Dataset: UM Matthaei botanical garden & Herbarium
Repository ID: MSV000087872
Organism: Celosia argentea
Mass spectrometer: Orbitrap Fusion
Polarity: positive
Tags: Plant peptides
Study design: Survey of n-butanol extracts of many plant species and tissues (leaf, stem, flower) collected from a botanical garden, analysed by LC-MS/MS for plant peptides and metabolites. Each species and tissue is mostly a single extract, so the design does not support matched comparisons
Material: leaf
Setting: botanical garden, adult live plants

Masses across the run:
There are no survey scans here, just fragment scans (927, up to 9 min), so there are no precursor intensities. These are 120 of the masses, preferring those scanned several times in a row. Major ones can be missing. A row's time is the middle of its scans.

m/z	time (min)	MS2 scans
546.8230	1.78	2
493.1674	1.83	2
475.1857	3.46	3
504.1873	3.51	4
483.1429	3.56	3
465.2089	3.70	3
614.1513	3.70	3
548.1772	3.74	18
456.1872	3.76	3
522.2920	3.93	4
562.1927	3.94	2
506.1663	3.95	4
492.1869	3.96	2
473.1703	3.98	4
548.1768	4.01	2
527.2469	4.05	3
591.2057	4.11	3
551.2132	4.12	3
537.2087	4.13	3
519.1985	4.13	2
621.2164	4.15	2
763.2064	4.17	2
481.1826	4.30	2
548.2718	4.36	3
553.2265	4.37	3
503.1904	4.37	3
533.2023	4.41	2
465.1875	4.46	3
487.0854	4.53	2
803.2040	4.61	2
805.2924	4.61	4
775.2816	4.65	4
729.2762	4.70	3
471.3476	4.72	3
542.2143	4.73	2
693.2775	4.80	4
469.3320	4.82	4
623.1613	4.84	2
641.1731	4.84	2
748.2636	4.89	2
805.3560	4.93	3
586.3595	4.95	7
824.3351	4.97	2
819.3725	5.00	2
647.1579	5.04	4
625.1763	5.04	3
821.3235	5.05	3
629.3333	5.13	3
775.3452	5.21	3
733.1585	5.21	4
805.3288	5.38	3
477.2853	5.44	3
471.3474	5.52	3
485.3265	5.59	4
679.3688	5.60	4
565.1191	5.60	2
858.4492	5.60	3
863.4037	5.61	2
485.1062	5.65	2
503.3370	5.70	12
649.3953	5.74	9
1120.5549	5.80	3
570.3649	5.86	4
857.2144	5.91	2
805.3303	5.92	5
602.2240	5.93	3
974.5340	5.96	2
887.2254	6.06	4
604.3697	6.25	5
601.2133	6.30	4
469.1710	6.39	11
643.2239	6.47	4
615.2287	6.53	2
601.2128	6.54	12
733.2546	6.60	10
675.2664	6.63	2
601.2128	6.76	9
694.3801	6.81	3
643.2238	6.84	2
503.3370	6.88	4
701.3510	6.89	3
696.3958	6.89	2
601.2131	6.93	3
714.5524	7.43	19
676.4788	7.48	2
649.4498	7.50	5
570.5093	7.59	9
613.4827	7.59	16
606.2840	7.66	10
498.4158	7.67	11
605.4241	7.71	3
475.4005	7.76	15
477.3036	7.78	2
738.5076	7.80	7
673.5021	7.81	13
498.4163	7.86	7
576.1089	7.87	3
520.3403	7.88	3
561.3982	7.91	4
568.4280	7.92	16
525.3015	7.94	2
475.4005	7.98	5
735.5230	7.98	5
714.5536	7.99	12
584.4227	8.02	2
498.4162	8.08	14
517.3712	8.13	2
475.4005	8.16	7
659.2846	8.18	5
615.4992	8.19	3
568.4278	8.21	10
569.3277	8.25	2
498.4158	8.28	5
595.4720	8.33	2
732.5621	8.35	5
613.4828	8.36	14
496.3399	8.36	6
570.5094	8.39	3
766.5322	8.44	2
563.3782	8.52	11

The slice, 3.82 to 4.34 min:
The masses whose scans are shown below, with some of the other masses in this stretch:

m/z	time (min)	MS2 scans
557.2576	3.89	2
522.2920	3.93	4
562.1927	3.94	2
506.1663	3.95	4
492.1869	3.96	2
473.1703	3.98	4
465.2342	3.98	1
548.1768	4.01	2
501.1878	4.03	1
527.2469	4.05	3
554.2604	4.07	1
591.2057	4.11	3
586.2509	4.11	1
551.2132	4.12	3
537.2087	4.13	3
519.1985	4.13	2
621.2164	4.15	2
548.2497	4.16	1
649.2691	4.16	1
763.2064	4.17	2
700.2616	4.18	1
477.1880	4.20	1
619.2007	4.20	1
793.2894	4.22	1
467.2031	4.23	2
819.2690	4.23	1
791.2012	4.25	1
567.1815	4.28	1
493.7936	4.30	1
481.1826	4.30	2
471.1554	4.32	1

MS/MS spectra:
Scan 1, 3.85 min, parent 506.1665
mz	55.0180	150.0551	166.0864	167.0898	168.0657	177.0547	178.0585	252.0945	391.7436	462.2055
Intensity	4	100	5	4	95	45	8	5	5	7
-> Likely formula C24H27NO11 ([M+H]+, ion C24H28NO11+). Confidence 0.71.
Ranked candidates for C24H27NO11 [M+H]+:
  CC(=O)NC1C(Oc2ccc3c(C)cc(=O)oc3c2)OC(COC(C)=O)C(OC(C)=O)C1OC(C)=O (0.39)
  COC(=O)c1ccccc1OC1OC2COC(c3ccco3)OC2C(OC(C)C(=O)O)C1NC(C)=O (0.04)
  other (0.57)
Peak assignments:
  150.0551 C8H8NO2+
  166.0864 C9H12NO2+
  168.0657 C8H10NO3+
  177.0547 C10H9O3+

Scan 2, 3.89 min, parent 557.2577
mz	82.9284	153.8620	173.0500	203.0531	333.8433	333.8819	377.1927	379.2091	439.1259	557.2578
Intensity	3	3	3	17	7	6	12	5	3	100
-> Tentative composition C25H42NaO12+.

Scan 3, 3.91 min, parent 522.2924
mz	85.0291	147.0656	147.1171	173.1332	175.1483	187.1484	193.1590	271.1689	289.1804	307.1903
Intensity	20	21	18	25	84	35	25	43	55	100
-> Likely formula C24H40O11 ([M+NH4]+, ion C24H44NO11+). Confidence 0.97.
Peak assignments:
  85.0291 C4H5O2+
  147.0656 C6H11O4+
  147.1171 C11H15+
  173.1332 C13H17+
  175.1483 C13H19+
  187.1484 C14H19+
  193.1590 C13H21O+
  271.1689 C18H23O2+

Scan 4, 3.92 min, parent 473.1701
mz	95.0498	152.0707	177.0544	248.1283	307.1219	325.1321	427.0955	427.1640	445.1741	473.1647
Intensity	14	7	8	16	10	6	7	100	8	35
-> Ranked ion formulas (unconfirmed): C19H29N4O8S+, score 0.18. Mass differences fit CH2O2 to 427.1640. By mass alone: 152.0707 C8H10NO2+, 95.0498 C6H7O+.

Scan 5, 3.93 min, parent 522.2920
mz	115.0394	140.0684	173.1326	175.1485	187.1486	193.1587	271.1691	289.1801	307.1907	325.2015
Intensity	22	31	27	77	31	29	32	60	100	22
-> Likely formula C24H40O11 ([M+NH4]+, ion C24H44NO11+). Confidence 0.97.
Peak assignments:
  115.0394 C5H7O3+
  173.1326 C13H17+
  175.1485 C13H19+
  187.1486 C14H19+
  193.1587 C13H21O+
  271.1691 C18H23O2+
  325.2015 C18H29O5+ (C6H15NO6 lost)

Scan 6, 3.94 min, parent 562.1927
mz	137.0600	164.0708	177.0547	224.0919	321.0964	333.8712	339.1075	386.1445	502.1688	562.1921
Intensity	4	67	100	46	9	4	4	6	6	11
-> Likely formula C27H31NO12 ([M+H]+, ion C27H32NO12+). Confidence 0.93.
Peak assignments:
  164.0708 C9H10NO2+
  177.0547 C10H9O3+
  224.0919 C11H14NO4+
  321.0964 C16H17O7+
  386.1445 C17H24NO9+ (C10H8O3 lost)
  562.1921 C27H32NO12+ (precursor)

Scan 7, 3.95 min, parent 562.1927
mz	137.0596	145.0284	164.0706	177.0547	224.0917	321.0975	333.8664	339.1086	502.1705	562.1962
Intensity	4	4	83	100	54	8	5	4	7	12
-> Likely formula C27H31NO12 ([M+H]+, ion C27H32NO12+). Confidence 0.92.
Peak assignments:
  137.0596 C8H9O2+
  145.0284 C9H5O2+
  164.0706 C9H10NO2+
  177.0547 C10H9O3+
  224.0917 C11H14NO4+
  321.0975 C16H17O7+
  339.1086 C16H19O8+
  502.1705 C25H28NO10+ (C2H4O2 lost)
  562.1962 C27H32NO12+ (precursor)

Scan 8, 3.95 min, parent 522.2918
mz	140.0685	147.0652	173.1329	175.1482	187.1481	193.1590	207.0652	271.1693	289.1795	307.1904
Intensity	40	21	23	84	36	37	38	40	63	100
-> Likely formula C24H40O11 ([M+NH4]+, ion C24H44NO11+). Confidence 0.95.
Peak assignments:
  147.0652 C6H11O4+
  173.1329 C13H17+
  175.1482 C13H19+
  187.1481 C14H19+
  193.1590 C13H21O+
  207.0652 C11H11O4+
  271.1693 C18H23O2+

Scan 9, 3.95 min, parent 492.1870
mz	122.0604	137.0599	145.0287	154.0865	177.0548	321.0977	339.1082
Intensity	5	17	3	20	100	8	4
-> Likely formula C24H29NO10 ([M+H]+, ion C24H30NO10+). Confidence 0.95.
Peak assignments:
  122.0604 C7H8NO+
  137.0599 C8H9O2+
  154.0865 C8H12NO2+
  177.0548 C10H9O3+
  321.0977 C16H17O7+ (C8H13NO3 lost)
  339.1082 C16H19O8+ (C8H11NO2 lost)

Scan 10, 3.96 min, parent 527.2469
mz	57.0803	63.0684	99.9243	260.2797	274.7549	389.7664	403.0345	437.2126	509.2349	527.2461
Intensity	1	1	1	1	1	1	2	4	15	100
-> Likely formula C24H40O11 ([M+Na]+, ion C24H40NaO11+). Another ion of the same compound would help confirm this. Confidence 0.91.
Peak assignments:
  509.2349 C24H38NaO10+ (H2O lost)
  527.2461 C24H40NaO11+ (precursor)

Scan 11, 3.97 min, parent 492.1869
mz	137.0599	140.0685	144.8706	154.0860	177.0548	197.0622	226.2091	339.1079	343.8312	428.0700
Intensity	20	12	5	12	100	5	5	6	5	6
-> Likely formula C24H29NO10 ([M+H]+, ion C24H30NO10+). Confidence 0.92.
Peak assignments:
  137.0599 C8H9O2+
  154.0860 C8H12NO2+
  177.0548 C10H9O3+
  339.1079 C16H19O8+ (C8H11NO2 lost)

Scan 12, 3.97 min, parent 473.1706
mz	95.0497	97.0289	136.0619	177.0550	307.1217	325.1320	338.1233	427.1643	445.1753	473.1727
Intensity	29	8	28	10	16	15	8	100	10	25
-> Ranked ion formulas (unconfirmed): C19H29N4O8S+, score 0.25. Mass differences fit CO to 445.1753, CH2O2 to 427.1643. By mass alone: 136.0619 C5H6N5+, 97.0289 C5H5O2+, 95.0497 C6H7O+. Often a marker: 136.0619 (protonated adenine); isomers are possible.

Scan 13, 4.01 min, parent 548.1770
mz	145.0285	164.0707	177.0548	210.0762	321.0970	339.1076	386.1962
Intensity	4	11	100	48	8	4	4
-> [M+H]+ of C26H29NO12; a weak lead is COC(=O)C1Cc2cc(O)c(OC3OC(CO)C(O)C(O)C3O)cc2N1C(=O)C=Cc1ccc(O)c(OC)c1 or something close to it. Confidence 0.51.
Peak assignments:
  164.0707 C9H10NO2+
  177.0548 C10H9O3+
  210.0762 C10H12NO4+
  321.0970 C16H17O7+
  339.1076 C16H19O8+
  386.1962 C22H28NO5+ (C4H2O7 lost)

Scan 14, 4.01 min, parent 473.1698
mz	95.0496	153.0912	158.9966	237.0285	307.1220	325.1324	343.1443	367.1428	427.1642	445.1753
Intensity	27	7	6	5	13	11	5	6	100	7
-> Ranked ion formulas (unconfirmed): C19H29N4O8S+, score 0.21. Mass differences fit CH2O2 to 427.1642. By mass alone: 95.0496 C6H7O+.

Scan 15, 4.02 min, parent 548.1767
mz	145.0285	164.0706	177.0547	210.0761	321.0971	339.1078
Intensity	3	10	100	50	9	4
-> [M+H]+ of C26H29NO12; a weak lead is COC(=O)C1Cc2cc(O)c(OC3OC(CO)C(O)C(O)C3O)cc2N1C(=O)C=Cc1ccc(O)c(OC)c1 or something close to it. Confidence 0.51.
Peak assignments:
  164.0706 C9H10NO2+
  177.0547 C10H9O3+
  210.0761 C10H12NO4+
  321.0971 C16H17O7+
  339.1078 C16H19O8+

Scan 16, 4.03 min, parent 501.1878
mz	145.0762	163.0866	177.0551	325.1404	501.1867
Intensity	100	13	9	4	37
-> Ranked ion formulas (unconfirmed): C25H29N2O9+, score 0.24; C26H33N2O4S2+, score 0.11. By mass alone: 145.0762 C9H9N2+.

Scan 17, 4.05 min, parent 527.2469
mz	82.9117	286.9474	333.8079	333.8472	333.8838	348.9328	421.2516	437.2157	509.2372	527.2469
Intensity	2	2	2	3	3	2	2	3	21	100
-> Likely formula C24H40O11 ([M+Na]+, ion C24H40NaO11+). Another ion of the same compound would help confirm this. Confidence 0.90.
Peak assignments:
  509.2372 C24H38NaO10+ (H2O lost)
  527.2469 C24H40NaO11+ (precursor)

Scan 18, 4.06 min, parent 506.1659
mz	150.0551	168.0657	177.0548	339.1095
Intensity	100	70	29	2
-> Tentative composition C24H28NO11+. Confidence 0.80.
Peak assignments:
  150.0551 C8H8NO2+
  168.0657 C8H10NO3+
  177.0548 C10H9O3+

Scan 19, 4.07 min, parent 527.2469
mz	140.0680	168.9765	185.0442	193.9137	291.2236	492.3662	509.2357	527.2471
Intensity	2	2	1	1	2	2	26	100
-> Likely formula C24H40O11 ([M+Na]+, ion C24H40NaO11+). Another ion of the same compound would help confirm this. Confidence 0.89.
Peak assignments:
  185.0442 C8H9O5+
  509.2357 C24H38NaO10+ (H2O lost)
  527.2471 C24H40NaO11+ (precursor)

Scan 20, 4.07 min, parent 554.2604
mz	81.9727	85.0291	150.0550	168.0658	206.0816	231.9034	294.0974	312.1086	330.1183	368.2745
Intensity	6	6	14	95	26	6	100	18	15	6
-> Ranked ion formulas (unconfirmed): C27H40NO11+, score 0.83. If right, neutral C27H36O11, [M+NH4]+. Assuming C27H40NO11+: fragments: 330.1183 C14H20NO8+, 312.1086 C14H18NO7+, 294.0974 C14H16NO6+, 206.0816 C11H12NO3+, 168.0658 C8H10NO3+, 150.0550 C8H8NO2+, 85.0291 C4H5O2+.

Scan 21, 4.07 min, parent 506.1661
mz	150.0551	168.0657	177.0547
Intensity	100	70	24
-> Tentative composition C24H28NO11+. Confidence 0.80.
Peak assignments:
  150.0551 C8H8NO2+
  168.0657 C8H10NO3+
  177.0547 C10H9O3+

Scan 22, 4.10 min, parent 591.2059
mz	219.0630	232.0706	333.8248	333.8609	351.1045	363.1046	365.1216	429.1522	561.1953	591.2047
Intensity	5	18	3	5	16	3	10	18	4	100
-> [M+Na]+ of C27H36O13; a weak lead is Citrusin B, COc1cc(C(O)C(CO)Oc2c(OC)cc(C=CCO)cc2OC)ccc1OC1OC(CO)C(O)C(O)C1O or something close to it. Confidence 0.59. Class: Lignan glycosides.
Peak assignments:
  219.0630 C10H12NaO4+
  232.0706 C11H13NaO4+•
  351.1045 C15H20NaO8+
  363.1046 C16H20NaO8+
  365.1216 C16H22NaO8+
  429.1522 C21H26NaO8+ (C6H10O5 lost)
  561.1953 C26H34NaO12+ (CH2O lost)
  591.2047 C27H36NaO13+ (precursor)

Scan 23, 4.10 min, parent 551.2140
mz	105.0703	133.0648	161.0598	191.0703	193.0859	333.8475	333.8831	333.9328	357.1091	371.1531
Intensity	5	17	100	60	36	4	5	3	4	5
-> Likely formula C27H34O12 ([M+H]+, ion C27H35O12+). Confidence 0.73.
Peak assignments:
  105.0703 C8H9+
  133.0648 C9H9O+
  161.0598 C10H9O2+
  191.0703 C11H11O3+
  193.0859 C11H13O3+

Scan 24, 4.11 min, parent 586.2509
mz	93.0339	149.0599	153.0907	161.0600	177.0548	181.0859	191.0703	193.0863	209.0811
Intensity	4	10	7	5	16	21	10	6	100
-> Elutes with scan 22, and together they fit one molecule, C27H36O13, as [M+Na]+ there and [M+NH4]+ here. [M+NH4]+ of C27H36O13; a weak lead is Citrusin B, COc1cc(C(O)C(CO)Oc2c(OC)cc(C=CCO)cc2OC)ccc1OC1OC(CO)C(O)C(O)C1O or something close to it. Confidence 0.52.
Ranked candidates for C27H36O13 [M+NH4]+:
  Citrusin B, COc1cc(C(O)C(CO)Oc2c(OC)cc(C=CCO)cc2OC)ccc1OC1OC(CO)C(O)C(O)C1O (0.30)
  Guaiacylglycerol beta-sinapyl ether 7-O-glucoside, COc1cc(C(OC2OC(CO)C(O)C(O)C2O)C(CO)Oc2c(OC)cc(C=CCO)cc2OC)ccc1O (0.11)
  COc1cc(C(O)C(CO)Oc2c(OC)cc(C=CCOC3OC(CO)C(O)C(O)C3O)cc2OC)ccc1O (0.03)
  other (0.56)
Peak assignments:
  93.0339 C6H5O+
  149.0599 C9H9O2+
  153.0907 C9H13O2+
  161.0600 C10H9O2+
  177.0548 C10H9O3+
  181.0859 C10H13O3+
  191.0703 C11H11O3+
  193.0863 C11H13O3+
  209.0811 C11H13O4+

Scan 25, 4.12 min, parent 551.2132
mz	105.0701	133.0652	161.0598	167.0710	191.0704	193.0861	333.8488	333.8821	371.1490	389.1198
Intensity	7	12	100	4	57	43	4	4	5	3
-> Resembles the [M+H-H2O]+ spectrum of a known compound (COc1ccc(C(OC2OC(CO)C(O)C(O)C2O)C(CO)Oc2ccc(C=CCO)cc2OC)cc1O, m/z 521.2017); the precursor differs by +CH2O. That gives C27H35O12+. The link is tentative.
Peak assignments:
  105.0701 C8H9+
  133.0652 C9H9O+
  161.0598 C10H9O2+
  167.0710 C9H11O3+
  191.0704 C11H11O3+
  193.0861 C11H13O3+
  371.1490 C21H23O6+ (C6H12O6 lost)

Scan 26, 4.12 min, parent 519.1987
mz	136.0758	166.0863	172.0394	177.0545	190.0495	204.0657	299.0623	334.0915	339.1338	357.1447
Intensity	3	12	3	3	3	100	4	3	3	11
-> Ranked ion formulas (unconfirmed): C25H31N2O10+, score 0.20; C26H35N2O5S2+, score 0.11. Mass differences fit C6H10O5 to 357.1447.

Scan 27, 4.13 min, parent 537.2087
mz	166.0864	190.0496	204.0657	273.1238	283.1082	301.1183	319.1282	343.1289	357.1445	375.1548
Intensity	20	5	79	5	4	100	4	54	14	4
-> Likely formula C25H32N2O11 ([M+H]+, ion C25H33N2O11+). Confidence 0.70.
Peak assignments:
  166.0864 C9H12NO2+
  190.0496 C10H8NO3+
  204.0657 C11H10NO3+
  273.1238 C15H17N2O3+
  283.1082 C16H15N2O3+
  301.1183 C16H17N2O4+
  343.1289 C18H19N2O5+ (C7H14O6 lost)
  357.1445 C19H21N2O5+ (C6H12O6 lost)

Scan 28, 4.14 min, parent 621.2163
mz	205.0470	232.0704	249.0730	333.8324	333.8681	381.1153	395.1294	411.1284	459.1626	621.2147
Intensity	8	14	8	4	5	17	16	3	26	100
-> Likely formula C28H38O14 ([M+Na]+, ion C28H38NaO14+). Confidence 0.97.
Ranked candidates for C28H38O14 [M+Na]+:
  COc1cc(C=CCO)cc(OC)c1OC(CO)C(O)c1cc(OC)c(OC2OC(CO)C(O)C(O)C2O)c(OC)c1 (0.44)
  COc1cc(C(O)C(COC2OC(CO)C(O)C(O)C2O)Oc2c(OC)cc(CC=CO)cc2OC)cc(OC)c1O (0.04)
  COc1cc(OC(CO)C(O)c2cc(OC)c(OC3OC(CO)C(O)C(O)C3O)c(OC)c2)c(OC)cc1C=CCO (0.04)
  other (0.48)
Peak assignments:
  205.0470 C9H10NaO4+
  232.0704 C11H13NaO4+•
  249.0730 C11H14NaO5+
  381.1153 C16H22NaO9+
  459.1626 C22H28NaO9+ (C6H10O5 lost)
  621.2147 C28H38NaO14+ (precursor)

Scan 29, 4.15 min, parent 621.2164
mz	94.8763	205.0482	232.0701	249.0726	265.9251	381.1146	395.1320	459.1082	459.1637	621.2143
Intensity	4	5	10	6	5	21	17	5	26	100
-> Likely formula C28H38O14 ([M+Na]+, ion C28H38NaO14+). Confidence 0.95.
Ranked candidates for C28H38O14 [M+Na]+:
  COc1cc(C=CCO)cc(OC)c1OC(CO)C(O)c1cc(OC)c(OC2OC(CO)C(O)C(O)C2O)c(OC)c1 (0.44)
  COc1cc(C(O)C(COC2OC(CO)C(O)C(O)C2O)Oc2c(OC)cc(CC=CO)cc2OC)cc(OC)c1O (0.04)
  COc1cc(OC(CO)C(O)c2cc(OC)c(OC3OC(CO)C(O)C(O)C3O)c(OC)c2)c(OC)cc1C=CCO (0.04)
  other (0.48)
Peak assignments:
  205.0482 C9H10NaO4+
  232.0701 C11H13NaO4+•
  249.0726 C11H14NaO5+
  381.1146 C16H22NaO9+
  395.1320 C17H24NaO9+
  459.1637 C22H28NaO9+ (C6H10O5 lost)
  621.2143 C28H38NaO14+ (precursor)

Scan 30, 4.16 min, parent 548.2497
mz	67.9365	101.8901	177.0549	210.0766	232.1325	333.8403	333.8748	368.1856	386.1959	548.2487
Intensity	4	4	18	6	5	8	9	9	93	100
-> Tentative composition C28H38NO10+. Confidence 0.72.
Peak assignments:
  177.0549 C10H9O3+
  210.0766 C10H12NO4+
  368.1856 C22H26NO4+ (C6H12O6 lost)
  386.1959 C22H28NO5+ (C6H10O5 lost)
  548.2487 C28H38NO10+ (precursor)

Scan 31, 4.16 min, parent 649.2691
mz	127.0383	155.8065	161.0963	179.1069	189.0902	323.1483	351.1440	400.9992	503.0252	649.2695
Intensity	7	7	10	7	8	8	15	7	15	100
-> Tentative composition C27H46NaO16+. Another ion of the same compound would help confirm this.

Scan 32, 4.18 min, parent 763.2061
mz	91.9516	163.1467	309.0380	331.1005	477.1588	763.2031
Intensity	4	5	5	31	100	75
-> Clitorin, CC1OC(OCC2OC(Oc3c(-c4ccc(O)cc4)oc4cc(O)cc(O)c4c3=O)C(OC3OC(C)C(O)C(O)C3O)C(O)C2O)C(O)C(O)C1O or a close isomer (C33H40O19, [M+Na]+). Confidence 0.97. Class: Flavonoids.
Ranked candidates for C33H40O19 [M+Na]+:
  Clitorin, CC1OC(OCC2OC(Oc3c(-c4ccc(O)cc4)oc4cc(O)cc(O)c4c3=O)C(OC3OC(C)C(O)C(O)C3O)C(O)C2O)C(O)C(O)C1O (0.22)
  CC1OC(OCC2OC(Oc3c(-c4ccc(O)cc4)oc4cc(O)cc(O)c4c3=O)C(O)C(OC3OC(C)C(O)C(O)C3O)C2O)C(O)C(O)C1O (0.09)
  other (0.69)
Peak assignments:
  309.0380 C15H10NaO6+
  331.1005 C12H20NaO9+
  477.1588 C18H30NaO13+
  763.2031 C33H40NaO19+ (precursor)

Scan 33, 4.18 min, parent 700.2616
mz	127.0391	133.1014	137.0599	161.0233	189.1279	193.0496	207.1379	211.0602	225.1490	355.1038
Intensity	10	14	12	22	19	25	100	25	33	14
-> By mass alone: 133.1014 C10H13+, 127.0391 C6H7O3+.

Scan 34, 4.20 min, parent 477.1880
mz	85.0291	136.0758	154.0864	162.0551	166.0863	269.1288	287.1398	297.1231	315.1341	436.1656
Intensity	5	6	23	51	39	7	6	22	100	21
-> Ranked ion formulas (unconfirmed): C23H29N2O9+, score 0.10. Mass differences fit C6H10O5 to 315.1341. By mass alone: 154.0864 C8H12NO2+, 136.0758 C8H10NO+, 85.0291 C4H5O2+.

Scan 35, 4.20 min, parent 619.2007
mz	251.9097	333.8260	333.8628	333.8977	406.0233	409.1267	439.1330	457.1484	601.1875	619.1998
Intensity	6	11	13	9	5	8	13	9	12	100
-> Tentative composition C28H36NaO14+.

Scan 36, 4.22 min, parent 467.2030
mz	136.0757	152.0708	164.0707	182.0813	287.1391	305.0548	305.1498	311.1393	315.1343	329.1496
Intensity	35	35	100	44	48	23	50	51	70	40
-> Mass differences fit C6H10O5 to 305.1498, C6H12O6 to 287.1391. By mass alone: 152.0708 C8H10NO2+, 136.0757 C8H10NO+. Often a marker: 136.0757 (tyrosine immonium); isomers are possible.

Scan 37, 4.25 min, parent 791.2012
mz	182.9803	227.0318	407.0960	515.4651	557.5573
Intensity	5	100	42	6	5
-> Tentative composition C34H40NaO20+. Confidence 0.88.
Ranked candidates for C34H40O20 [M+Na]+:
  viscumneoside VII, COc1cc(O)c2c(=O)c(OC3OC(COC(=O)CC(C)(O)CC(=O)O)C(O)C(O)C3OC3OCC(O)(CO)C3O)c(-c3ccc(O)c(OC)c3)oc2c1 (0.11)
  Oxytroflavoside E, COc1cc(O)c2c(=O)c(OC3OC(COC(=O)CC(C)(O)CC(=O)O)C(O)C(O)C3O)c(-c3ccc(OC4OC(CO)C(O)C(O)C4O)cc3)oc2c1 (0.05)
  CC(=O)OC1C(C)OC(OCC2OC(Oc3c(-c4ccc(O)cc4)oc4cc(O)cc(O)c4c3=O)C(OC3OCC(O)C(O)C3O)C(O)C2O)C(O)C1O (0.04)
  other (0.80)
Peak assignments:
  227.0318 C11H8NaO4+
  407.0960 C17H20NaO10+

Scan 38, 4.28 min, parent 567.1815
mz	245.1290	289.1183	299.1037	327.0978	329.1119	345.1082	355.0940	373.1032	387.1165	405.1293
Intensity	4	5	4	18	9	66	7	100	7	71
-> Ranked ion formulas (unconfirmed): C25H31N2O13+, score 0.53. Assuming C25H31N2O13+: fragments: 405.1293 C19H21N2O8+, 373.1032 C18H17N2O7+, 355.0940 C18H15N2O6+, 345.1082 C17H17N2O6+, 327.0978 C17H15N2O5+, 299.1037 C16H15N2O4+, 289.1183 C15H17N2O4+. Mass differences fit C6H10O5 to 405.1293.

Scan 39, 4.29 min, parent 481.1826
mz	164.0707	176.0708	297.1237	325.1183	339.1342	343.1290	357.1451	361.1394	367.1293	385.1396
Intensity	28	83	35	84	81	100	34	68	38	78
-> Likely calcium adduct ion: CaC16H33N4O10+. Confidence 0.59.

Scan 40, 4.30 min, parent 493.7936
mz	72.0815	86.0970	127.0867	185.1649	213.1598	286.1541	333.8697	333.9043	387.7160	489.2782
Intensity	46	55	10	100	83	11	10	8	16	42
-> By mass alone: 127.0867 C6H11N2O+, 86.0970 C5H12N+, 72.0815 C4H10N+. Often a marker: 86.0970 (leucine or isoleucine immonium); isomers are possible.

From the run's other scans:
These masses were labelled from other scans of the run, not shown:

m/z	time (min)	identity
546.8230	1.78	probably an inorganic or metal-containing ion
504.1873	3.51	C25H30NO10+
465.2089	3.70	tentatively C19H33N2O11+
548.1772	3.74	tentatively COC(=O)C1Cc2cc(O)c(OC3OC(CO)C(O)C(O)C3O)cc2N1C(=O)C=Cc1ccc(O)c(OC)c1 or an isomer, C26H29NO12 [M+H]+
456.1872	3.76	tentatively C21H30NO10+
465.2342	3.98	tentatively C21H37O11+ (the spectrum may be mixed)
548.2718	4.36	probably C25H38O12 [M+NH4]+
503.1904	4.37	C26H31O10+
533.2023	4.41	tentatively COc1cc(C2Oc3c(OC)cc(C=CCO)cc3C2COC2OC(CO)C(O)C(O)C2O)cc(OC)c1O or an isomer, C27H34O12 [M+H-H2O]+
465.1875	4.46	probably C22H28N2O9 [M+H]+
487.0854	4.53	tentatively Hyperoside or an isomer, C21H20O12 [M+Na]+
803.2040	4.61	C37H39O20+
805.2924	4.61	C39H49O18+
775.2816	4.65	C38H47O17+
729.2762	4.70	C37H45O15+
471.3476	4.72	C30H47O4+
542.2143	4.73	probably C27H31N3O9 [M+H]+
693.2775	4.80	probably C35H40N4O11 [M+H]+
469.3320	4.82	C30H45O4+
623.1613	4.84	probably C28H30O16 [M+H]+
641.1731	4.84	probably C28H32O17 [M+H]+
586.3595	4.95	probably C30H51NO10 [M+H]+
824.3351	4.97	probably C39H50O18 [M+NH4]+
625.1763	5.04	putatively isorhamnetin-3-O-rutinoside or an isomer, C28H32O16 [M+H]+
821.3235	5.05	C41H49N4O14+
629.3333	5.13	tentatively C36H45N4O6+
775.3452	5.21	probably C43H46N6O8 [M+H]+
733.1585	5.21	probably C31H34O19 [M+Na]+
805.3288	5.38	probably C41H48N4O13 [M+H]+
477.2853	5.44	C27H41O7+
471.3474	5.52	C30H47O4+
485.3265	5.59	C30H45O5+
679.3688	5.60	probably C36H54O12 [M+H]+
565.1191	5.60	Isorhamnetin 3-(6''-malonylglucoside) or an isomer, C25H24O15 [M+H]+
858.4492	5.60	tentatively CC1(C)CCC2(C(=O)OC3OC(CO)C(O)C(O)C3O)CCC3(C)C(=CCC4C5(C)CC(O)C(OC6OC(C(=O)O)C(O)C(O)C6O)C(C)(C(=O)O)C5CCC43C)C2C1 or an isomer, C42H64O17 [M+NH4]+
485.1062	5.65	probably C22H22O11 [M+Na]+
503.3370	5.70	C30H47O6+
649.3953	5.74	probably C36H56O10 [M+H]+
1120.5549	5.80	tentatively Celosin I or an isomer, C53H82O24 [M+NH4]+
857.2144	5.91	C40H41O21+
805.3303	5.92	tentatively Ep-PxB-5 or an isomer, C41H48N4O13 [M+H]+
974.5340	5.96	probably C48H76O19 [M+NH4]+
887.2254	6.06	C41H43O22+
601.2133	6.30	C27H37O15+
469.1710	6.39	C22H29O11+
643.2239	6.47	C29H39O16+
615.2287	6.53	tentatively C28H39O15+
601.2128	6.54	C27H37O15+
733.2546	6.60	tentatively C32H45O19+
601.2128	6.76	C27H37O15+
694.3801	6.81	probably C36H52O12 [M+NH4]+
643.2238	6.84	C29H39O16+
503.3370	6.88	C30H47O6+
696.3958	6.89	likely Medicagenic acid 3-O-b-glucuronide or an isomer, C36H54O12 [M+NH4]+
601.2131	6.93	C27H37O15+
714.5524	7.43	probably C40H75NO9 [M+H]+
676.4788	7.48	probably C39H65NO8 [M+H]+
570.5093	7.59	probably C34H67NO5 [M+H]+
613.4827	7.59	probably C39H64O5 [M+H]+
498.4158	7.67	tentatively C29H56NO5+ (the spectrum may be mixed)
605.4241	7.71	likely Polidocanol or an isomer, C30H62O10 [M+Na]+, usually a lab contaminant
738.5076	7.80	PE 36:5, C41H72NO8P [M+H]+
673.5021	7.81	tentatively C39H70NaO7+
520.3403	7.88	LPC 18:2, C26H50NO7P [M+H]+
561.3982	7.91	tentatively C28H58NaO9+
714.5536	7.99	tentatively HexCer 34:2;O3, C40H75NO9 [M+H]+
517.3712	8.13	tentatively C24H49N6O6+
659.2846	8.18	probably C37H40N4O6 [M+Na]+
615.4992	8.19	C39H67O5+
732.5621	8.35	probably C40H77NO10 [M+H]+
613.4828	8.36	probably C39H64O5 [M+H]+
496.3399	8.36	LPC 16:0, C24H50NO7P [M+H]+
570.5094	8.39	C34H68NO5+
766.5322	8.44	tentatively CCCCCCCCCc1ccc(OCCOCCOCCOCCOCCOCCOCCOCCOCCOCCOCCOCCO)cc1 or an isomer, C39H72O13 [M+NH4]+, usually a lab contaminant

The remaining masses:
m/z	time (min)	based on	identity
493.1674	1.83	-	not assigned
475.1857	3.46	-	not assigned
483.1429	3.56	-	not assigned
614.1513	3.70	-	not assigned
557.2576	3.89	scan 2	tentatively C25H42NaO12+
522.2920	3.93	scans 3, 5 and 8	probably C24H40O11 [M+NH4]+
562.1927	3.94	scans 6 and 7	probably C27H31NO12 [M+H]+
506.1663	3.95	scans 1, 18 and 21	probably C24H27NO11 [M+H]+
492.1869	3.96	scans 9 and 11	probably C24H29NO10 [M+H]+
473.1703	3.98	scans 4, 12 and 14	not assigned
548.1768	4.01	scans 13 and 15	tentatively COC(=O)C1Cc2cc(O)c(OC3OC(CO)C(O)C(O)C3O)cc2N1C(=O)C=Cc1ccc(O)c(OC)c1 or an isomer, C26H29NO12 [M+H]+
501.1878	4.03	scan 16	not assigned
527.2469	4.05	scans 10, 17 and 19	probably C24H40O11 [M+Na]+
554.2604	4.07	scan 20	not assigned
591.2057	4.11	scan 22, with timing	probably [M+Na]+ of the molecule that gives 586.2509 (tentatively Citrusin B or an isomer)
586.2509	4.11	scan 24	tentatively Citrusin B or an isomer, C27H36O13 [M+NH4]+
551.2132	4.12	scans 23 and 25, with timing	probably [M+H-H2O]+ of the molecule that gives 586.2509 (tentatively Citrusin B or an isomer)
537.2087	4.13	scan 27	probably C25H32N2O11 [M+H]+
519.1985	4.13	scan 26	not assigned
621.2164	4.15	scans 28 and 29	probably C28H38O14 [M+Na]+
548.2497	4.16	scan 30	tentatively C28H38NO10+
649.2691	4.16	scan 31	tentatively C27H46NaO16+
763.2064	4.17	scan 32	Clitorin or an isomer, C33H40O19 [M+Na]+
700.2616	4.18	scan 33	not assigned
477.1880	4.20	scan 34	not assigned
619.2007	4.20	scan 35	tentatively C28H36NaO14+
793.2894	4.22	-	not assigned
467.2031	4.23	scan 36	not assigned
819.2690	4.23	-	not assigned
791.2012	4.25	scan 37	tentatively C34H40NaO20+
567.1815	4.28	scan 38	not assigned
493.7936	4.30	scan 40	not assigned
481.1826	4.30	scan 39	probably a calcium adduct ion
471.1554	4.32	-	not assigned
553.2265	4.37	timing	probably [M+Na]+ of the molecule that gives 548.2718 (C25H38O12)
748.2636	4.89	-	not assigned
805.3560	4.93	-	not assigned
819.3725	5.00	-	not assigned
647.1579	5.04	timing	probably [M+Na]+ of the molecule that gives 625.1763 (putatively isorhamnetin-3-O-rutinoside or an isomer)
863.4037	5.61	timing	probably [M+Na]+ of the molecule that gives 858.4492 (C42H64O17)
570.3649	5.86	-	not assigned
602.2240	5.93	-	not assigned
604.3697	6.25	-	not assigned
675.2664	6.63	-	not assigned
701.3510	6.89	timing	probably [M+Na]+ of the molecule that gives 696.3958 (likely Medicagenic acid 3-O-b-glucuronide or an isomer)
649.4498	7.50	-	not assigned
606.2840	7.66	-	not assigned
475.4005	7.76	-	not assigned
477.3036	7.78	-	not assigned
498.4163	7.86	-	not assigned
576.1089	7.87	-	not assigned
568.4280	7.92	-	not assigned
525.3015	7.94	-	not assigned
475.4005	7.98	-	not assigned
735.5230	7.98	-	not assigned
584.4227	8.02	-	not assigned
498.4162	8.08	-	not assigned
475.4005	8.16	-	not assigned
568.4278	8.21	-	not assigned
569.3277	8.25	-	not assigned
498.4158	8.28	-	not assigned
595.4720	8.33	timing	probably [M+H-H2O]+ of the molecule that gives 613.4828 (C39H64O5)
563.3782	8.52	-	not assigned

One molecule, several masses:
- At 4.11 min, 3 masses probably come from one molecule, tentatively Citrusin B or an isomer (C27H36O13): 586.2509 [M+NH4]+, 591.2057 [M+Na]+ and 551.2132 [M+H-H2O]+.
- At 4.36 min, 2 masses probably come from one molecule, C25H38O12: 548.2718 [M+NH4]+ and 553.2265 [M+Na]+.
- At 5.04 min, 2 masses probably come from one molecule, putatively isorhamnetin-3-O-rutinoside or an isomer (C28H32O16): 625.1763 [M+H]+ and 647.1579 [M+Na]+.
- At 5.60 min, 2 masses probably come from one molecule, tentatively CC1(C)CCC2(C(=O)OC3OC(CO)C(O)C(O)C3O)CCC3(C)C(=CCC4C5(C)CC(O)C(OC6OC(C(=O)O)C(O)C(O)C6O)C(C)(C(=O)O)C5CCC43C)C2C1 or an isomer (C42H64O17): 858.4492 [M+NH4]+ and 863.4037 [M+Na]+.
- At 6.89 min, 2 masses probably come from one molecule, likely Medicagenic acid 3-O-b-glucuronide or an isomer (C36H54O12): 696.3958 [M+NH4]+ and 701.3510 [M+Na]+.
- At 8.36 min, 2 masses probably come from one molecule, C39H64O5: 613.4828 [M+H]+ and 595.4720 [M+H-H2O]+.